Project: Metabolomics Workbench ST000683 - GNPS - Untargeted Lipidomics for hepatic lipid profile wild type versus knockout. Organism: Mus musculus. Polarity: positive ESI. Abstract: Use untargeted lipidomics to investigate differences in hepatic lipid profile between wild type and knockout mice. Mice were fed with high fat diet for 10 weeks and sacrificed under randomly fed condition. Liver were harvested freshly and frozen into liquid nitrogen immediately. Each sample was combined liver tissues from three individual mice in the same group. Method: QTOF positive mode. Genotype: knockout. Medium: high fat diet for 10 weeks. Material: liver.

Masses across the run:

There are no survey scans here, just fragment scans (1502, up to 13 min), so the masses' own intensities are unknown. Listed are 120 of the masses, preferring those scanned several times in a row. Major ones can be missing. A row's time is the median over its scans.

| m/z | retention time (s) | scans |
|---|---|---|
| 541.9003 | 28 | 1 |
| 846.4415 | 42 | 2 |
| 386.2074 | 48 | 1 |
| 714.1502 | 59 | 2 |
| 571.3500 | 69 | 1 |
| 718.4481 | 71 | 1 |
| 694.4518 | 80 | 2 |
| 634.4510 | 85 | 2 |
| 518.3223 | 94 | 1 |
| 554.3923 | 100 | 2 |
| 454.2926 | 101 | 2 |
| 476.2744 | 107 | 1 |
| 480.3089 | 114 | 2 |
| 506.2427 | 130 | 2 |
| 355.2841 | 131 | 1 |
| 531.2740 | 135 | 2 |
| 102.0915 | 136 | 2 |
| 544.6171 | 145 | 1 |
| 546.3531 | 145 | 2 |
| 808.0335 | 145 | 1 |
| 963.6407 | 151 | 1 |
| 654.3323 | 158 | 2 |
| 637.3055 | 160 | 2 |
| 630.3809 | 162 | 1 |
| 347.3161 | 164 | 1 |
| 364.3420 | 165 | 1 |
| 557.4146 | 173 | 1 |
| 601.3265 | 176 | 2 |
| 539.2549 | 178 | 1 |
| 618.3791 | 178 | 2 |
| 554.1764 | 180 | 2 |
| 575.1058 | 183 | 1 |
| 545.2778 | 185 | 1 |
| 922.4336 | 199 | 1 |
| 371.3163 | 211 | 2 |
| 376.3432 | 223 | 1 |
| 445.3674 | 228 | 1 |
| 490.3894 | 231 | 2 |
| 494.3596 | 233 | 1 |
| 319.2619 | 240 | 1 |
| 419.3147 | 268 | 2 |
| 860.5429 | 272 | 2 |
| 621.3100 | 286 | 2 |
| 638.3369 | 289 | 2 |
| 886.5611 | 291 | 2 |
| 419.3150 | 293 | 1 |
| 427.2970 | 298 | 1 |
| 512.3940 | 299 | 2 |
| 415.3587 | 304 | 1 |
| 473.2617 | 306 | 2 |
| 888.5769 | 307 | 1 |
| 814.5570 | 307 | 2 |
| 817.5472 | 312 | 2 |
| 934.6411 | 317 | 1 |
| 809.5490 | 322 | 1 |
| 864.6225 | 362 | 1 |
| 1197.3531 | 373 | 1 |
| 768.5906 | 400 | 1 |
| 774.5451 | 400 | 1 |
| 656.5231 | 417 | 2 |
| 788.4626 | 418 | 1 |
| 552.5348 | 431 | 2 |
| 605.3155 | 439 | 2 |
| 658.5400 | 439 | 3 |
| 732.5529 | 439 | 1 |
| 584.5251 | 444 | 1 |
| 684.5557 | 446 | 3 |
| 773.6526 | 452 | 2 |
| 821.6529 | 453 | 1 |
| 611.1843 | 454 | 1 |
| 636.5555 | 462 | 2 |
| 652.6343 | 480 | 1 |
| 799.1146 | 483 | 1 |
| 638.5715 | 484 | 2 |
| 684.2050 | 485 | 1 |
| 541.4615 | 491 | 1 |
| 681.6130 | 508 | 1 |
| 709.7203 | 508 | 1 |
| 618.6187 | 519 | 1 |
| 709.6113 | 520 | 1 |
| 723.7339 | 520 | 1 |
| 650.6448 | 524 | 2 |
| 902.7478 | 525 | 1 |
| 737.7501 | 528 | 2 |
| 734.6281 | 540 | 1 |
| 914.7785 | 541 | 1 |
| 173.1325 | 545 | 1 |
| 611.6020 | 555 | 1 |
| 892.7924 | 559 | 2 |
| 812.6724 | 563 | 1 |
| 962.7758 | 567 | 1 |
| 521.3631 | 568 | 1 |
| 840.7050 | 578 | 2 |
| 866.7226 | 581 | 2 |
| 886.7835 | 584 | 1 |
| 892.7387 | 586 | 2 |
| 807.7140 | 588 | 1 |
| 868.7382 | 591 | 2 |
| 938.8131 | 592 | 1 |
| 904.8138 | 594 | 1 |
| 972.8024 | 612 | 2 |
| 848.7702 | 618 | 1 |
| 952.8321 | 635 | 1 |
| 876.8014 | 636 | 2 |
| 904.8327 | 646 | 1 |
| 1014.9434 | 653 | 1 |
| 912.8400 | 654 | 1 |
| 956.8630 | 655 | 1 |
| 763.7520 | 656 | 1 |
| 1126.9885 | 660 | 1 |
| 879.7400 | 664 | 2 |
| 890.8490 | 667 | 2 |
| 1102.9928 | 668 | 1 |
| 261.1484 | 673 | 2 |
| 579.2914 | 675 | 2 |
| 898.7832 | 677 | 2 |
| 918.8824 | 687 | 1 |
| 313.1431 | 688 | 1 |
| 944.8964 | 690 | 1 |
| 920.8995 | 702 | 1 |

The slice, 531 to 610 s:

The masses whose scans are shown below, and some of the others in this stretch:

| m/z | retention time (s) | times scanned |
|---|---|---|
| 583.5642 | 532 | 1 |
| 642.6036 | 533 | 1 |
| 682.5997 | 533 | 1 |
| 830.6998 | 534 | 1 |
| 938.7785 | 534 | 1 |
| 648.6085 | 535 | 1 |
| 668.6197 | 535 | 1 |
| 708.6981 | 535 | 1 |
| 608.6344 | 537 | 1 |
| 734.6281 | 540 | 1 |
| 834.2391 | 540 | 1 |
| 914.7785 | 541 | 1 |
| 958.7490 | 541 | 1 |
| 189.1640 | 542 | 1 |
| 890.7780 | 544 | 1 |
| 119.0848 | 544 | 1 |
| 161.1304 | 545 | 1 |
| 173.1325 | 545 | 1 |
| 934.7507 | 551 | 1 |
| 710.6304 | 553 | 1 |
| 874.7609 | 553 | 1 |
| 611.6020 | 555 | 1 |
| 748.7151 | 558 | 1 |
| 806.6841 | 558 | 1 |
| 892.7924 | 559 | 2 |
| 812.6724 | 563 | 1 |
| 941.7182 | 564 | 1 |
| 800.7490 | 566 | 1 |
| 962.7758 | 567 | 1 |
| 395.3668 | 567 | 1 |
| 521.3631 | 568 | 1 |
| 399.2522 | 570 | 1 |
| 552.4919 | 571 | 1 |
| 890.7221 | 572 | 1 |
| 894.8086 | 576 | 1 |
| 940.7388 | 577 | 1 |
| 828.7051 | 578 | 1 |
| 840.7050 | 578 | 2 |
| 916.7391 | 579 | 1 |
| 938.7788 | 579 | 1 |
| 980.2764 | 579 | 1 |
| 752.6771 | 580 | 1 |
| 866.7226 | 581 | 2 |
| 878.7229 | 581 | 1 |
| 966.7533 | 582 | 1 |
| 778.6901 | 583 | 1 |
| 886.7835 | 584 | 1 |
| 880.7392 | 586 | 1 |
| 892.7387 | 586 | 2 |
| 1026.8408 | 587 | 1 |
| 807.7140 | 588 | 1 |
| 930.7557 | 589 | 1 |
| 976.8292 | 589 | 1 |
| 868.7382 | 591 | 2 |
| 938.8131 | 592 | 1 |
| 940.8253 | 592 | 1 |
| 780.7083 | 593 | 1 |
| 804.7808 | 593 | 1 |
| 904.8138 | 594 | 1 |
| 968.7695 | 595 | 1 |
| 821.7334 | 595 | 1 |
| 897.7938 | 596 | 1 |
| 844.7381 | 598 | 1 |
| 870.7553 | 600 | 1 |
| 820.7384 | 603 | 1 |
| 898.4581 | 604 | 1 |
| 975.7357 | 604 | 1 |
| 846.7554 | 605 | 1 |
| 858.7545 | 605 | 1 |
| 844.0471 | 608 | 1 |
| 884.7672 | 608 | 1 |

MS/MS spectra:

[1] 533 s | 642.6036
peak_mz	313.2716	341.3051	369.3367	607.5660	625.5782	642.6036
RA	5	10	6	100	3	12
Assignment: Tentative composition C39H80NO5+.
Peak assignments: 341.3051: C21H41O3+; 369.3367: C23H45O3+; 607.5660: C39H75O4+ (loss of H2O + NH3); 642.6036: precursor

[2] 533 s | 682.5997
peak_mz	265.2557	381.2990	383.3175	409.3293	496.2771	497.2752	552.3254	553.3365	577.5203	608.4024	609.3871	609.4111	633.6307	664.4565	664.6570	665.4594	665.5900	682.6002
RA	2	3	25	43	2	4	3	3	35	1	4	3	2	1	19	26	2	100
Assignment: Tentative composition C41H80NO6+.
Peak assignments: 381.2990: C23H41O4+; 383.3175: C23H43O4+; 409.3293: C25H45O4+; 577.5203: C37H69O4+ (loss of C4H11NO2); 682.6002: precursor

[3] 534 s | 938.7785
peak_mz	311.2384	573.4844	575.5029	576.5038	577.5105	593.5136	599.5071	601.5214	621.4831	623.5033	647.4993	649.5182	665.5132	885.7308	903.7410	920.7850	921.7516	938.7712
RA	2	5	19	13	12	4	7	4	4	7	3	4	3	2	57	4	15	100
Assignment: Losses from the precursor: NH3 to 921.7516, H2O + NH3 to 903.7410.

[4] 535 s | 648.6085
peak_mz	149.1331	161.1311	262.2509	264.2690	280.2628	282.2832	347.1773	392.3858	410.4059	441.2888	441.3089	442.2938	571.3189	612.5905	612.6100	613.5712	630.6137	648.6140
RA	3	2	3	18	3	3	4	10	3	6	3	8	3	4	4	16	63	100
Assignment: Losses from the precursor: H2O + NH3 to 613.5712. Low-mass fragments fit 149.1331 C11H17+.

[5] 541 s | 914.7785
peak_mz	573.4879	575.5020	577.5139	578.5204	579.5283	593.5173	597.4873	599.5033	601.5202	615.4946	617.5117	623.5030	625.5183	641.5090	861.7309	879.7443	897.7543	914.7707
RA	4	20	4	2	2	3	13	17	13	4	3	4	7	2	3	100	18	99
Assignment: Losses from the precursor: NH3 to 897.7543, H2O + NH3 to 879.7443. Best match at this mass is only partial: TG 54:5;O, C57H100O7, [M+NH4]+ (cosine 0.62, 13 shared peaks).

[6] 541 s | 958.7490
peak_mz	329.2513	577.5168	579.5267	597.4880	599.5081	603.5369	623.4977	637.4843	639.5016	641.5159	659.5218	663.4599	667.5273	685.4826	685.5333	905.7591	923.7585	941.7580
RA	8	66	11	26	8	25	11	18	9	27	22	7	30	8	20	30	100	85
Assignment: Tentative composition C59H101NNaO7+. This ion alone may not settle the call. Estimated probability 0.62.
Peak assignments: 603.5369: C39H71O4+; 623.4977: C39H68NaO4+; 639.5016: C41H67O5+; 641.5159: C41H69O5+; 685.4826: C43H66NaO5+; 685.5333: C41H74NaO6+; 905.7591: C59H101O6+ (loss of NNaO)

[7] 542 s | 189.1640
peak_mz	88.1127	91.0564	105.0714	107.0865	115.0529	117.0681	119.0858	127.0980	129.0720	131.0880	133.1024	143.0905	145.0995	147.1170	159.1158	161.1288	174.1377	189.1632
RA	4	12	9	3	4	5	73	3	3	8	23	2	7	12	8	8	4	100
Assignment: The ion is C14H21+. A better scan would help confirm this. Estimated probability 0.98.
Peak assignments: 107.0865: C8H11+ (loss of C6H10); 119.0858: C9H11+ (loss of C5H10); 147.1170: C11H15+ (loss of C3H6); 159.1158: C12H15+ (loss of C2H6); 189.1632: precursor

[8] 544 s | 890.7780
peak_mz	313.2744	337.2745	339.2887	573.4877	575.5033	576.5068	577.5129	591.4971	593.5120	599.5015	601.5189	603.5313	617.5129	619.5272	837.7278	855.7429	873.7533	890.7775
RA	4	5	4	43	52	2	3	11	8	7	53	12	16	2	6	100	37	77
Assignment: Tentative composition C55H104NO7+.
Peak assignments: 313.2744: C19H37O3+; 337.2745: C21H37O3+; 339.2887: C21H39O3+; 573.4877: C37H65O4+; 575.5033: C37H67O4+; 591.4971: C37H67O5+; 593.5120: C37H69O5+; 601.5189: C39H69O4+; 603.5313: C39H71O4+; 617.5129: C39H69O5+; 837.7278: C55H97O5+ (loss of 2 H2O + NH3); 855.7429: C55H99O6+ (loss of H2O + NH3); 873.7533: C55H101O7+ (loss of NH3); 890.7775: precursor

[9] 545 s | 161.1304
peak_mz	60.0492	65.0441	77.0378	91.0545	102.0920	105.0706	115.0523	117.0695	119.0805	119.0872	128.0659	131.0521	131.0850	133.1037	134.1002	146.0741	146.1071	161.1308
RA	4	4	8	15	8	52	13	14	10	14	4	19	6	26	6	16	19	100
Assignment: Low-mass fragments fit 131.0850 C10H11+, 117.0695 C9H9+, 102.0920 C5H12NO+, 77.0378 C6H5+.

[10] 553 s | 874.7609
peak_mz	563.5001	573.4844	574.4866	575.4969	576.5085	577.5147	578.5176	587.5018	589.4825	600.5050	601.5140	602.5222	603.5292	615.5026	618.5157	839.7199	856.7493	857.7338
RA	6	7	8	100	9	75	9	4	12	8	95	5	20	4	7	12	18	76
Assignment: Losses from the precursor: NH3 to 857.7338, H2O to 856.7493.

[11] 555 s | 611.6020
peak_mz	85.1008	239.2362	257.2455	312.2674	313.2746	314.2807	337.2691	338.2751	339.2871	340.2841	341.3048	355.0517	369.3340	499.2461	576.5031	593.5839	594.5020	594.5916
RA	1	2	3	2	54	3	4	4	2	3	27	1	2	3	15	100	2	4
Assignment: Tentative composition C39H79O4+. Estimated probability 0.86. Class: Glycerolipids.
Peak assignments: 313.2746: C19H37O3+; 341.3048: C21H41O3+; 593.5839: C39H77O3+ (loss of H2O)

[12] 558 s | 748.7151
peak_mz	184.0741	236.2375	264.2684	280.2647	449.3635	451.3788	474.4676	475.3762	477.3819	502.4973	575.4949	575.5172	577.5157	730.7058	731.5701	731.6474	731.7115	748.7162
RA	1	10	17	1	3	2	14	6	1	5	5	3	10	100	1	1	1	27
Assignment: A weak lead: Cer 48:2;O3, C48H93NO4, [M+H]+. Estimated probability 0.63.
Peak assignments: 236.2375: C16H30N+; 264.2684: C18H34N+; 474.4676: C32H60NO+; 502.4973: C34H64NO+; 577.5157: C37H69O4+ (loss of C11H25N); 730.7058: C48H92NO3+ (loss of H2O); 748.7162: precursor

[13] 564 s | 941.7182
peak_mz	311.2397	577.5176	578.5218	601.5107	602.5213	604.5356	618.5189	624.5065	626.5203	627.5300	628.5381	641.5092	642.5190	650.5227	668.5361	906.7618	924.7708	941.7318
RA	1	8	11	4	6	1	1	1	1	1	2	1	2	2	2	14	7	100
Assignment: Tentative composition C59H98NaO7+. This ion alone may not settle the call. Estimated probability 0.67.
Peak assignments: 624.5065: C39H69NaO4+•; 627.5300: C39H72NaO4+; 641.5092: C39H70NaO5+; 941.7318: precursor

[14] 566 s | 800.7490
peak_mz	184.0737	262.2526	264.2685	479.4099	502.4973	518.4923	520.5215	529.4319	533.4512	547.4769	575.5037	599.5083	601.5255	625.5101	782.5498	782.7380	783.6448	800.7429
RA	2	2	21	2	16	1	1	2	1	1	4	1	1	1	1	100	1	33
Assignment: C52H98NO4+; most likely C52H97NO4 as [M+H]+. No structure assigned. Estimated probability 0.90.
Structure candidates for C52H97NO4 [M+H]+, most likely first: CCCCCC=CCC=CCCCCCCCC(=O)OCC(NC(=O)CCCCCCCCCCCCCCC)C(O)C=CCCCCCCCCCCCCC (in silico) (0.18); other (0.82)
Peak assignments: 264.2685: C18H34N+; 502.4973: C34H64NO+; 575.5037: C37H67O4+; 782.7380: C52H96NO3+ (loss of H2O); 800.7429: precursor

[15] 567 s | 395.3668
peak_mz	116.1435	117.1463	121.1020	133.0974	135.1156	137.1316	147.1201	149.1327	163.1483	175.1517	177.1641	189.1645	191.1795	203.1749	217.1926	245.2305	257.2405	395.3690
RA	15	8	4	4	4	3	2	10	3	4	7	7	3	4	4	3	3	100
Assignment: Low-mass fragments fit 163.1483 C12H19+, 149.1327 C11H17+, 121.1020 C9H13+, 116.1435 C7H18N+.

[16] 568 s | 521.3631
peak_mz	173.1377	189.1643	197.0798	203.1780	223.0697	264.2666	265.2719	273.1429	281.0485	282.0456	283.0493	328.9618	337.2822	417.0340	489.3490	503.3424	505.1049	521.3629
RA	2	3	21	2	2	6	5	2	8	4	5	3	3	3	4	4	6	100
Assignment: No annotation.

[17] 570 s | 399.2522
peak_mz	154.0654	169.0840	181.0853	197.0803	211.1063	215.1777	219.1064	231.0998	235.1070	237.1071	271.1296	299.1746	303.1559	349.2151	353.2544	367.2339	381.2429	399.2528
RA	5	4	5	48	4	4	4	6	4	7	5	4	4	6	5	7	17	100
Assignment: The ion is C25H35O4+. A better scan would help confirm this. Estimated probability 0.94.
Peak assignments: 181.0853: C10H13O3+; 197.0803: C10H13O4+; 349.2151: C24H29O2+; 381.2429: C25H33O3+ (loss of H2O); 399.2528: precursor

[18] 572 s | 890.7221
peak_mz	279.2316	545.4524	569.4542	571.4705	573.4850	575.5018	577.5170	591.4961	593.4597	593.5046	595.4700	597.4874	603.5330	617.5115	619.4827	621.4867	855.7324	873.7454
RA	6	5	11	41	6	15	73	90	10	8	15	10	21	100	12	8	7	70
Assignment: Tentative composition C57H96NO6+.
Peak assignments: 279.2316: C18H31O2+; 569.4542: C37H61O4+; 571.4705: C37H63O4+; 573.4850: C37H65O4+; 575.5018: C37H67O4+; 577.5170: C37H69O4+; 591.4961: C37H67O5+; 593.4597: C39H61O4+; 595.4700: C39H63O4+; 597.4874: C39H65O4+; 603.5330: C39H71O4+; 617.5115: C39H69O5+; 619.4827: C37H65NO6+•; 621.4867: C41H65O4+

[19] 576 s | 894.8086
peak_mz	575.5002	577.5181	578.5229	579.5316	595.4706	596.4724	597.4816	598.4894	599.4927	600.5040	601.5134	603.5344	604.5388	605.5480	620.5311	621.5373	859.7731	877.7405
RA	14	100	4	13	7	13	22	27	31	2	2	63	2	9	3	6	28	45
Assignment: The ion is C55H108NO7+. A better scan would help confirm this.

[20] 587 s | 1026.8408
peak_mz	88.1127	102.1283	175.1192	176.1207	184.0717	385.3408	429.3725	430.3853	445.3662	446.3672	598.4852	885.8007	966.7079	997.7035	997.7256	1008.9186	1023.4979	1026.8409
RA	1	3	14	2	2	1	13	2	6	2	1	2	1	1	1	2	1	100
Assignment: Low-mass fragments fit 102.1283 C6H16N+, 88.1127 C5H14N+.

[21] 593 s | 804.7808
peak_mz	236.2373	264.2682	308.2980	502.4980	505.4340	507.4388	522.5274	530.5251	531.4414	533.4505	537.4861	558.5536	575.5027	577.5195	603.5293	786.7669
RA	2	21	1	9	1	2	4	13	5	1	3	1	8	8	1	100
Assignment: Likely the lipid Cer 52:2;O3 (C52H101NO4, [M+H]+). Estimated probability 0.75.
Peak assignments: 264.2682: C18H34N+; 502.4980: C34H64NO+; 577.5195: C37H69O4+; 786.7669: C52H100NO3+ (loss of H2O)

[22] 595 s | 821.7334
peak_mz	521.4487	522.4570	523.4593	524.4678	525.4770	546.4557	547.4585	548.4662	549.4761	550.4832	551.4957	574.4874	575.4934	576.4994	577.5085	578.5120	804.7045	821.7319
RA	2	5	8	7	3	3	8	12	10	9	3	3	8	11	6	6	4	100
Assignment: Tentative composition C50H97N2O6+. This ion alone may not settle the call. Estimated probability 0.63.
Peak assignments: 524.4678: C32H62NO4+; 547.4585: C34H61NO4+•; 548.4662: C34H62NO4+; 549.4761: C34H63NO4+•; 550.4832: C34H64NO4+; 575.4934: C36H65NO4+•; 576.4994: C36H66NO4+; 577.5085: C36H67NO4+•; 578.5120: C36H68NO4+; 804.7045: C50H94NO6+ (loss of NH3); 821.7319: precursor

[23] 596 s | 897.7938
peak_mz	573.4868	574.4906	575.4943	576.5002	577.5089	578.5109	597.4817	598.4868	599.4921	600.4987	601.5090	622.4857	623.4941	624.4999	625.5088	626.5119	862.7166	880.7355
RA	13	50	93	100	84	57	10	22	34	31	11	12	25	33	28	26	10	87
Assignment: Tentative composition C58H105O6+.

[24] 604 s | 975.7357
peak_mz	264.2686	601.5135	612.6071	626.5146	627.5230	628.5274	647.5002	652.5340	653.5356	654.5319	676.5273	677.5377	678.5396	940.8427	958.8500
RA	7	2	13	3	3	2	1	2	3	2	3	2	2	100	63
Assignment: Tentative composition C63H100NaO6+. This ion alone may not settle the call.

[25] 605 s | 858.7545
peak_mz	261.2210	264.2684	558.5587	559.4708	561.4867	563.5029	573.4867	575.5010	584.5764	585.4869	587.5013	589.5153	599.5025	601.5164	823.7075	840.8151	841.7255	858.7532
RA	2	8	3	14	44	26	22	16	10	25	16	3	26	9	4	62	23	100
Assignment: [M+NH4]+ of TG 51:4, C54H96O6 (rule-based lipid annotation).
Peak assignments: 264.2684: C18H34N+; 558.5587: C38H72NO+; 559.4708: C36H63O4+; 561.4867: C36H65O4+; 563.5029: C36H67O4+; 573.4867: C37H65O4+; 575.5010: C37H67O4+; 584.5764: C40H74NO+; 585.4869: C38H65O4+; 587.5013: C38H67O4+; 589.5153: C38H69O4+; 599.5025: C39H67O4+; 601.5164: C39H69O4+; 841.7255: C54H97O6+ (loss of NH3); 858.7532: precursor

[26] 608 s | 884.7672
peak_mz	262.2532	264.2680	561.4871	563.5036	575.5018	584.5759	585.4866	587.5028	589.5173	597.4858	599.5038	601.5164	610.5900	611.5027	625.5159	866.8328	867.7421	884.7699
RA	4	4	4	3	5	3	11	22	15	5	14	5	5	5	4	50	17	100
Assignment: triacylglycerol; TG 53:5; C56H98O6; [M+NH4]+.
Peak assignments: 262.2532: C18H32N+; 264.2680: C18H34N+; 561.4871: C36H65O4+; 563.5036: C36H67O4+; 575.5018: C37H67O4+; 584.5759: C40H74NO+; 585.4866: C38H65O4+; 587.5028: C38H67O4+; 589.5173: C38H69O4+; 597.4858: C39H65O4+; 599.5038: C39H67O4+; 601.5164: C39H69O4+; 610.5900: C42H76NO+; 611.5027: C40H67O4+; 625.5159: C41H69O4+; 867.7421: C56H99O6+ (loss of NH3); 884.7699: precursor

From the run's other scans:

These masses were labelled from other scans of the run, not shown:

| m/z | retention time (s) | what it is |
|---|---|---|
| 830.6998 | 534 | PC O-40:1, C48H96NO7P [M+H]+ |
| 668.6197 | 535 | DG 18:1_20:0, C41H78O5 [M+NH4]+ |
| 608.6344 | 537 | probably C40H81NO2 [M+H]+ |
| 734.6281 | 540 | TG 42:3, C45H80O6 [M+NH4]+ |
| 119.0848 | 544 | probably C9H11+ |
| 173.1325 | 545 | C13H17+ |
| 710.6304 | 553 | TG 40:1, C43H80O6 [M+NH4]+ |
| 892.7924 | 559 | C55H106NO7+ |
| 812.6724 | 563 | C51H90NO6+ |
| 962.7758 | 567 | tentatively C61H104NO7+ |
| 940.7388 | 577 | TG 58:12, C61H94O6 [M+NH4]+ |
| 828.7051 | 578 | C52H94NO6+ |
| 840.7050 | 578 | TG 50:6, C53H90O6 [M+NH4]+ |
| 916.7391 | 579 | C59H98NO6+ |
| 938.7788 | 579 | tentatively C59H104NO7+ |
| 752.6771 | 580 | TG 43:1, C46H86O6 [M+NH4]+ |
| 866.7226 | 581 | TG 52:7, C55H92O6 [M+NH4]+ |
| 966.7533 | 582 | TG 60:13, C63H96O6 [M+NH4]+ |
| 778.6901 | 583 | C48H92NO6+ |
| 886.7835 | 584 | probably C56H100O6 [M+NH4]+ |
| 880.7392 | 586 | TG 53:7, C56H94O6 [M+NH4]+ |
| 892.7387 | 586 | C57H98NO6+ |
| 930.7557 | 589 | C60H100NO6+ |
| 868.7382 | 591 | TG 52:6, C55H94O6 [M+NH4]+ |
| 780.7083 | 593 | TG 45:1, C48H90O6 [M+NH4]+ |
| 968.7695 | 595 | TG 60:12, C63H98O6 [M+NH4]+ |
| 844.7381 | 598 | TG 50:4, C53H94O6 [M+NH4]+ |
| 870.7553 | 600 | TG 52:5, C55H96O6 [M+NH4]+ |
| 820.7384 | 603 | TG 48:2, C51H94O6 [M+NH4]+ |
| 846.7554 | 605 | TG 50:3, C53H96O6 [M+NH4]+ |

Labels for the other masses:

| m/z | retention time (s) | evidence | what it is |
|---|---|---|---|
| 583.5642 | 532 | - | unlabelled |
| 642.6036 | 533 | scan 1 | tentatively C39H80NO5+ |
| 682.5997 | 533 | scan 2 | tentatively C41H80NO6+ |
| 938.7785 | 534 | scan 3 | unlabelled |
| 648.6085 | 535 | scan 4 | unlabelled |
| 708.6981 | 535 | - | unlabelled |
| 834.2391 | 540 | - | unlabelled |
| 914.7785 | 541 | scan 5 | unlabelled |
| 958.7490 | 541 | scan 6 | tentatively C59H101NNaO7+ |
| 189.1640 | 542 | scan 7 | probably C14H21+ |
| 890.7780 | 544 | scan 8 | tentatively C55H104NO7+ |
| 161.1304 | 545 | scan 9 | unlabelled |
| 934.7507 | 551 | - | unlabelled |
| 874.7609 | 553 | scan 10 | unlabelled |
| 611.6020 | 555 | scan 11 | tentatively C39H79O4+ |
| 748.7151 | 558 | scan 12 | tentatively Cer 48:2;O3, C48H93NO4 [M+H]+ |
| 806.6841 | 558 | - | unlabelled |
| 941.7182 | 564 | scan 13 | tentatively C59H98NaO7+ |
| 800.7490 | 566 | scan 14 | probably C52H97NO4 [M+H]+ |
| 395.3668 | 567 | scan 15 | unlabelled |
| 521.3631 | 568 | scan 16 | unlabelled |
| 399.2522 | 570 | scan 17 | probably C25H35O4+ |
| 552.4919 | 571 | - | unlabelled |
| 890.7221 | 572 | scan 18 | tentatively C57H96NO6+ |
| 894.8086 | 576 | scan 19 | probably C55H108NO7+ |
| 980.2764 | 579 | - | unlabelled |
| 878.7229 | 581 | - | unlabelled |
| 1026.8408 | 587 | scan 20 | unlabelled |
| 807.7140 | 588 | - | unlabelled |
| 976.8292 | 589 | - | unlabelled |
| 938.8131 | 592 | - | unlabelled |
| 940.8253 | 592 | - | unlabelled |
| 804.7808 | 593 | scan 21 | likely Cer 52:2;O3, C52H101NO4 [M+H]+ |
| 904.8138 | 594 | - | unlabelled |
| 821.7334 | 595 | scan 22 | tentatively C50H97N2O6+ |
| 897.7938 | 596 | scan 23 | tentatively C58H105O6+ |
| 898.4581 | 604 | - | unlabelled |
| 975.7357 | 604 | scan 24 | tentatively C63H100NaO6+ |
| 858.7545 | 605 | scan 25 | TG 51:4, C54H96O6 [M+NH4]+ |
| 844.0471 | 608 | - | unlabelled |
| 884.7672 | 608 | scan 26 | TG 53:5, C56H98O6 [M+NH4]+ |